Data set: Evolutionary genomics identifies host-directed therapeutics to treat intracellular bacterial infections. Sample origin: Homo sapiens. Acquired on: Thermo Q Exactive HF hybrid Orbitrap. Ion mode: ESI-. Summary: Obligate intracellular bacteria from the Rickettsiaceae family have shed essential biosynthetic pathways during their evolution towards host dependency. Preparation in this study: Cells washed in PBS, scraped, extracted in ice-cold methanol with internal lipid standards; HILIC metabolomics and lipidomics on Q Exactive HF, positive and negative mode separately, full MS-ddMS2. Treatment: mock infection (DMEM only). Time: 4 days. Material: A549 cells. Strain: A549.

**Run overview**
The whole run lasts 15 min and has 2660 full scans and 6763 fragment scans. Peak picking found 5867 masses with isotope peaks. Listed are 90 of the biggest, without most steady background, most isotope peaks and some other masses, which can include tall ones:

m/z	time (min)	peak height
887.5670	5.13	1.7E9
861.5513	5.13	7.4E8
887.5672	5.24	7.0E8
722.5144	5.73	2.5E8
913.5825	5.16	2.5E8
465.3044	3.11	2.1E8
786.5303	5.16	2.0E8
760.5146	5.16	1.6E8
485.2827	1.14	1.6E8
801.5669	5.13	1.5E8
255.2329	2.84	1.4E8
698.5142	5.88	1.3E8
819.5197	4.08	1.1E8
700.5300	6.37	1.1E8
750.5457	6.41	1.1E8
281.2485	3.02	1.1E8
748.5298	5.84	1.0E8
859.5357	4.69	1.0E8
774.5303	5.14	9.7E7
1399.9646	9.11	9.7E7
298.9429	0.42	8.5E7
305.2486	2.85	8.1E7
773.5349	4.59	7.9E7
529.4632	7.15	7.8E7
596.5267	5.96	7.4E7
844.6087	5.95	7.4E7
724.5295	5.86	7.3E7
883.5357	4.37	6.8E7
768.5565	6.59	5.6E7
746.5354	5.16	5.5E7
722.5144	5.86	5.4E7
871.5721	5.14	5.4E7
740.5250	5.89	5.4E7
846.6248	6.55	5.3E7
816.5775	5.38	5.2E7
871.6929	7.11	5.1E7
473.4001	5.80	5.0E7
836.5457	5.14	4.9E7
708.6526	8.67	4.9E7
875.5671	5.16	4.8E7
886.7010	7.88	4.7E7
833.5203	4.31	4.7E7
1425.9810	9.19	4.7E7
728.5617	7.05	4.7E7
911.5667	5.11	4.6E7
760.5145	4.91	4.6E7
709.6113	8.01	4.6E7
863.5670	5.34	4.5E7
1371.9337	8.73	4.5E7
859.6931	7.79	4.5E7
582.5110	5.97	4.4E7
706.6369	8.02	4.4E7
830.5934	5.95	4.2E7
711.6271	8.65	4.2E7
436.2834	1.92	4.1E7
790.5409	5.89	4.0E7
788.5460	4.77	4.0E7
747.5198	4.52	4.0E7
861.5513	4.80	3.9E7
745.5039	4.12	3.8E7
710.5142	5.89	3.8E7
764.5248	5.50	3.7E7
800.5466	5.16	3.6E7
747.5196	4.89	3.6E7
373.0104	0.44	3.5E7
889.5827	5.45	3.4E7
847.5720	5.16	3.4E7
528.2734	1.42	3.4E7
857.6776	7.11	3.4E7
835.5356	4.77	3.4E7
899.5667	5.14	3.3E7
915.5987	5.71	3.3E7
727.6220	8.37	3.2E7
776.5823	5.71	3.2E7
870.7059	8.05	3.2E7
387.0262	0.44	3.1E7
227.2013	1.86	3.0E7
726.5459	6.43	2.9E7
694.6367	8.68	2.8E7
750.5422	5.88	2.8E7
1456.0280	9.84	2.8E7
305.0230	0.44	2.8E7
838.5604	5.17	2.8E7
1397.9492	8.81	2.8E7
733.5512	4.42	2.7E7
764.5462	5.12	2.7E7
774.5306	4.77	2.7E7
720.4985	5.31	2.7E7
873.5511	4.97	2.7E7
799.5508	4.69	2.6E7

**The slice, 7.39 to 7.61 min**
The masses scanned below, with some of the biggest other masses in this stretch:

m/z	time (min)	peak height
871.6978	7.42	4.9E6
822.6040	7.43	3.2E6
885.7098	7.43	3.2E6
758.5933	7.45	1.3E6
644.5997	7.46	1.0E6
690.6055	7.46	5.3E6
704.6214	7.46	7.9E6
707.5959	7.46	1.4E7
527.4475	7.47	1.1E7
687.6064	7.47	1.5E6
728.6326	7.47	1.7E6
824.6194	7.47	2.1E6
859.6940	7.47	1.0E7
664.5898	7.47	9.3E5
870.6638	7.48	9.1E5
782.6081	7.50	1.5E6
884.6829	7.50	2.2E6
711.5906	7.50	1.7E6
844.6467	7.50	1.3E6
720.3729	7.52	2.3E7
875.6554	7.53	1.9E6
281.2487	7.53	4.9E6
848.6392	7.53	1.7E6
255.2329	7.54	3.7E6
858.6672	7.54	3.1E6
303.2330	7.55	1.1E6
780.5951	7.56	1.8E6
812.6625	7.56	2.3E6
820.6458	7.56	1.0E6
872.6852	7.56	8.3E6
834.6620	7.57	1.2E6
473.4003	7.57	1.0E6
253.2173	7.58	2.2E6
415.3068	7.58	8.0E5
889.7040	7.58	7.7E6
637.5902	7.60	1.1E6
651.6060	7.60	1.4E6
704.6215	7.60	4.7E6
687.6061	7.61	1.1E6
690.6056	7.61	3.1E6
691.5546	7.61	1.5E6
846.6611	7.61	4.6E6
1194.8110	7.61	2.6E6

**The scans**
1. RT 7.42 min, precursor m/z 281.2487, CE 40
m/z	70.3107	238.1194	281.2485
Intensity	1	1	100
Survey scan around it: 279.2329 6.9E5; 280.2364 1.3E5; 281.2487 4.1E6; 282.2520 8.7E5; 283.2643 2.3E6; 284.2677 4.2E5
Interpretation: Tentative composition C18H33O2-. This scan alone may not settle the call.

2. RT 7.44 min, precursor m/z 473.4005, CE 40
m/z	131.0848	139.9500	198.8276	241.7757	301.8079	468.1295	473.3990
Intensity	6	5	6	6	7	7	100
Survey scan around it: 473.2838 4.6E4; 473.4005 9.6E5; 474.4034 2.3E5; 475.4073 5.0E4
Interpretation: Tentative composition C31H53O3-. This scan alone may not settle the call.

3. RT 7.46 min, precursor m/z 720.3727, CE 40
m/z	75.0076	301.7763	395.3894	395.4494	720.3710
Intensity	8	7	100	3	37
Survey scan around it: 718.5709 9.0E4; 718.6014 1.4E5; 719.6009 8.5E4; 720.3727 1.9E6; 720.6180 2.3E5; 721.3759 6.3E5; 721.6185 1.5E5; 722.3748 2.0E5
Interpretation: Tentative formulas, best first: C36H54N3O12- 0.24.

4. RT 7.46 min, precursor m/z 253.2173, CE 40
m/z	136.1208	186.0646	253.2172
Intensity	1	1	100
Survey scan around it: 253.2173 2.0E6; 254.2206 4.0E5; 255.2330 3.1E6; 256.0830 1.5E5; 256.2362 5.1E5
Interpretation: Tentative composition C16H29O2-. This scan alone may not settle the call.

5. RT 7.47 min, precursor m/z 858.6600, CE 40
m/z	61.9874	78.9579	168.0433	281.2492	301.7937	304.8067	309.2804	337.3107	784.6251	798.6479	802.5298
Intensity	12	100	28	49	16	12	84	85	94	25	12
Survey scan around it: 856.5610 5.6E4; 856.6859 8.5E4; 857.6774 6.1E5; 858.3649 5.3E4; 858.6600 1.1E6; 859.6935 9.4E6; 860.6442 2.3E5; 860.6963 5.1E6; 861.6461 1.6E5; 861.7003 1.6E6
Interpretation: Composition C48H93NO9P-; not identified further.

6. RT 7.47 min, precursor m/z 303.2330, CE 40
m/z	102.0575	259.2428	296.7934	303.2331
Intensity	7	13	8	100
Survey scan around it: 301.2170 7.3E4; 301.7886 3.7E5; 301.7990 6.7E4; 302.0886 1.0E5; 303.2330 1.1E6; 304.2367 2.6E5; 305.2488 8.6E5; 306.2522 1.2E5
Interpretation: Tentative composition C20H31O2-. Possibly formed in the source.

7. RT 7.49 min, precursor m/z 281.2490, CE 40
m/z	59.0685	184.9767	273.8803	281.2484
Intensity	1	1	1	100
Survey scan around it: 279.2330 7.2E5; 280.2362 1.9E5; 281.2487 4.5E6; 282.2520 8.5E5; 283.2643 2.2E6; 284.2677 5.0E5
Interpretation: Composition C18H33O2-; not identified further. Possibly formed in the source.

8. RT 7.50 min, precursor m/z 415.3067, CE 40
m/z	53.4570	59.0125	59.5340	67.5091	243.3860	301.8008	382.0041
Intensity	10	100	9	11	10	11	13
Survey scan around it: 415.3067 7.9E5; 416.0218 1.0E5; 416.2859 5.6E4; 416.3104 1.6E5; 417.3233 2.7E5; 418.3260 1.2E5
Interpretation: Tentative composition C23H43O6-. This scan alone may not settle the call.

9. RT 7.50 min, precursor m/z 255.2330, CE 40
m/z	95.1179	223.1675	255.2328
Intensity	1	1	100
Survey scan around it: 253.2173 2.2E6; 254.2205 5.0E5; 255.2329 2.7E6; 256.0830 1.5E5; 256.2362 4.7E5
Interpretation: Tentative composition C16H31O2-. This scan alone may not settle the call.

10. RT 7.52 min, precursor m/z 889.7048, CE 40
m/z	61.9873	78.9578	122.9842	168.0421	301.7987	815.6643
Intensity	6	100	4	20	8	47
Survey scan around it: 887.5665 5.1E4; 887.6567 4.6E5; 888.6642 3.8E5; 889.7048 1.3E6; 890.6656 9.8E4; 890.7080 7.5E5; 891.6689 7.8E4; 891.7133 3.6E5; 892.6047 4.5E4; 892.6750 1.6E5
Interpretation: Composition C49H98N2O9P-; not identified further.

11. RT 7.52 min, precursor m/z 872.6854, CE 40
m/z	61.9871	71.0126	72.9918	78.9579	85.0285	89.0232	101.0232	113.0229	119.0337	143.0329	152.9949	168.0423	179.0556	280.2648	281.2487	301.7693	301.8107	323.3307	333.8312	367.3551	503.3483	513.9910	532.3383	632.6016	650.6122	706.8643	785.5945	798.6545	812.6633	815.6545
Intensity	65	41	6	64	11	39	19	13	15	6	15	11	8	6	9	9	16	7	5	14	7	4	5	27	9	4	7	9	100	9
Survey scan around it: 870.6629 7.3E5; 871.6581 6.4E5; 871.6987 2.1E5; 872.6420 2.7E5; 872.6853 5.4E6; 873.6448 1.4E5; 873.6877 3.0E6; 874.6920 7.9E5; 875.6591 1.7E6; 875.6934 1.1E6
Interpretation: Appears at about the same time as scan 5, and together they fit one molecule, C47H92NO7P, as [M+HCOO]- there and [M+CH3COO]- here. Going by this scan only: Composition C49H94NO11-; not identified further.

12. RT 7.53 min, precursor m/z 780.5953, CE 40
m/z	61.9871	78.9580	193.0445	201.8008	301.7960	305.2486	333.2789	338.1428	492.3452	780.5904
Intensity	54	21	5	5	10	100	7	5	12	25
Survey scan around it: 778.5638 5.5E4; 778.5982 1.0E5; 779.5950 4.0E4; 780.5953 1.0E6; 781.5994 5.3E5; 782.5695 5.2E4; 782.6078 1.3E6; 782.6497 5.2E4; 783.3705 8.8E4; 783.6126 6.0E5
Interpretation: Tentative composition C45H83NO7P-. Likely class: Glycerophospholipids.
Peak formulas, by exact mass:
- 780.5904 precursor
- 492.3452 C25H51NO6P-
- 333.2789 C22H37O2-
- 305.2486 C20H33O2-
- 78.9580 O3P-

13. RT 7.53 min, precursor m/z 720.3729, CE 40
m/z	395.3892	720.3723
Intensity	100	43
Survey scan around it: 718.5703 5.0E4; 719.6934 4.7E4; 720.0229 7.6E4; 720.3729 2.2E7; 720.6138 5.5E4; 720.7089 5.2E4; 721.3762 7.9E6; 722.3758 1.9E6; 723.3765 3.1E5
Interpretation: Tentative formulas, best first: C34H59NO13P- 0.48.

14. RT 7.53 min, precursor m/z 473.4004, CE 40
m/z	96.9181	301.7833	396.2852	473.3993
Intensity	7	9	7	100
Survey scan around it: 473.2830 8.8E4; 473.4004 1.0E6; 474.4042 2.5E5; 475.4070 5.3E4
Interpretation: Tentative composition C31H53O3-. This scan alone may not settle the call.

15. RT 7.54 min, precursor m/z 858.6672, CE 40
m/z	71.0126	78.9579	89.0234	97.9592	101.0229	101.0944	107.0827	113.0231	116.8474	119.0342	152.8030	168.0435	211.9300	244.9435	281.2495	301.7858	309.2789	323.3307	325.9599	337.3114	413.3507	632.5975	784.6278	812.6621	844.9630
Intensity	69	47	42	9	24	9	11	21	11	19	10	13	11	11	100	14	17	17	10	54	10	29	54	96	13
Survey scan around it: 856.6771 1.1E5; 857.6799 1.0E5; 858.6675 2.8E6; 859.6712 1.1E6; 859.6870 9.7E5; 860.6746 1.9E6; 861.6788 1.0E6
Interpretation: Tentative composition C48H92NO11-.

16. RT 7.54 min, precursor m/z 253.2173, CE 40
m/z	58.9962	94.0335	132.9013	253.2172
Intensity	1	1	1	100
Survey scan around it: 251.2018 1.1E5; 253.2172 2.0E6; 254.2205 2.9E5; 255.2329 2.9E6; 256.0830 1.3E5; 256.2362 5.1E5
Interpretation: Tentative composition C16H29O2-. This scan alone may not settle the call.

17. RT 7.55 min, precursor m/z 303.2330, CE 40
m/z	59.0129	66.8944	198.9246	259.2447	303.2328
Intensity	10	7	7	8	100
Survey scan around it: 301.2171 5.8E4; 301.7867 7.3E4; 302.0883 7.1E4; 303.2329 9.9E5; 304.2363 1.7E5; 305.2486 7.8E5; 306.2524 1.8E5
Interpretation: Composition C20H31O2-; not identified further. This scan alone may not settle the call.

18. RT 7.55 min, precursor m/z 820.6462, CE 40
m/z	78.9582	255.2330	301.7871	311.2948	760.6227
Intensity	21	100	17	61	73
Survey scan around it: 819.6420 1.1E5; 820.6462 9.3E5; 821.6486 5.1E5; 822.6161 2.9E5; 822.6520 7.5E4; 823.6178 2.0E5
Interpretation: Tentative composition C45H91NO9P-. This scan alone may not settle the call.
Peak formulas, by exact mass:
- 760.6227 C43H87NO7P- (loss of C2H4O2)
- 311.2948 C20H39O2-
- 255.2330 C16H31O2-
- 78.9582 O3P-

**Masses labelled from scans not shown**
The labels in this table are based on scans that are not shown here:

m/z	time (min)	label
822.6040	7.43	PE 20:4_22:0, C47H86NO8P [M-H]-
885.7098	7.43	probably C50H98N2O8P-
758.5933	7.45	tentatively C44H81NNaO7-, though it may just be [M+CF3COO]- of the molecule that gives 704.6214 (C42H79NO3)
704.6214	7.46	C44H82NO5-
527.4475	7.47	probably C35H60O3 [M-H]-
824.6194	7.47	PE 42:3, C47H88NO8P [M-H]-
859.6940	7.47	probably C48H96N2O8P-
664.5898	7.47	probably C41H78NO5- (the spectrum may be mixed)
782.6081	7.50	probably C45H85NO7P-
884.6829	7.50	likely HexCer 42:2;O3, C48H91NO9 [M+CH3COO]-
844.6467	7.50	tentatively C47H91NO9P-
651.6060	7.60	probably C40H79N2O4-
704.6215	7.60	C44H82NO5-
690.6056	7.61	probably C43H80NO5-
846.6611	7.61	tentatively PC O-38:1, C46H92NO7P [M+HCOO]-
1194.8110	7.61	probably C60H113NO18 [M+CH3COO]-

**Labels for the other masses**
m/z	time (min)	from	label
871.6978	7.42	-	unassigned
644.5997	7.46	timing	probably [M-H]- of the molecule that gives 704.6214 (C42H79NO3)
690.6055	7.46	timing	probably [M+HCOO]- of the molecule that gives 704.6214 (C42H79NO3)
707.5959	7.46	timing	probably [M+NO3]- of the molecule that gives 704.6214 (C42H79NO3)
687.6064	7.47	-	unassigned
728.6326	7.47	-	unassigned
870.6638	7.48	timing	probably [M+HCOO]- of the molecule that gives 884.6829 (likely HexCer 42:2;O3)
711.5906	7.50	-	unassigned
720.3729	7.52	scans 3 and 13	unassigned
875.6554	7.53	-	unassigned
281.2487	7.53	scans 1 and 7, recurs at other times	tentatively C18H33O2- (perhaps background, or a peak's tail)
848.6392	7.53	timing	probably [M+Cl]- of the molecule that gives 872.6852 (C47H91NO9)
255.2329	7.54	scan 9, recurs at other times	tentatively C16H31O2- (perhaps background, or a peak's tail)
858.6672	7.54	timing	probably [M+HCOO]- of the molecule that gives 872.6852 (C47H91NO9)
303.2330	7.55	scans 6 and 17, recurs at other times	tentatively C20H31O2- (perhaps background, or a peak's tail)
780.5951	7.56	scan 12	tentatively C45H83NO7P-
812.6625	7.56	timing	probably [M-H]- of the molecule that gives 872.6852 (C47H91NO9)
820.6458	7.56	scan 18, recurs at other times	tentatively C45H91NO9P- (perhaps background, or a peak's tail)
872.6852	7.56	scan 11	probably C49H94NO11-, which with 812.6625, 858.6672 and 848.6392 fits [M+CH3COO]- of C47H91NO9
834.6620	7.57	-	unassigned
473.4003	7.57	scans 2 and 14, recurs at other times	tentatively C31H53O3- (perhaps background, or a peak's tail)
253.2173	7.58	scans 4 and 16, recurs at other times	tentatively C16H29O2- (perhaps background, or a peak's tail)
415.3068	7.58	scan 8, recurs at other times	tentatively C23H43O6- (perhaps background, or a peak's tail)
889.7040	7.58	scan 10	probably C49H98N2O9P-
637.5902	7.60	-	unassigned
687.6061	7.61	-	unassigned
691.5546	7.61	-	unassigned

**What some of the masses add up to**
- At 7.46 min, 4 masses probably come from one molecule, C42H79NO3: 704.6214 [M+CH3COO]-, 644.5997 [M-H]-, 690.6055 [M+HCOO]- and 707.5959 [M+NO3]-.
- At 7.50 min, 2 masses probably come from one molecule, likely HexCer 42:2;O3 (C48H91NO9): 884.6829 [M+CH3COO]- and 870.6638 [M+HCOO]-.
- At 7.56 min, 4 masses probably come from one molecule, C47H91NO9: 872.6852 [M+CH3COO]-, 812.6625 [M-H]-, 858.6672 [M+HCOO]- and 848.6392 [M+Cl]-.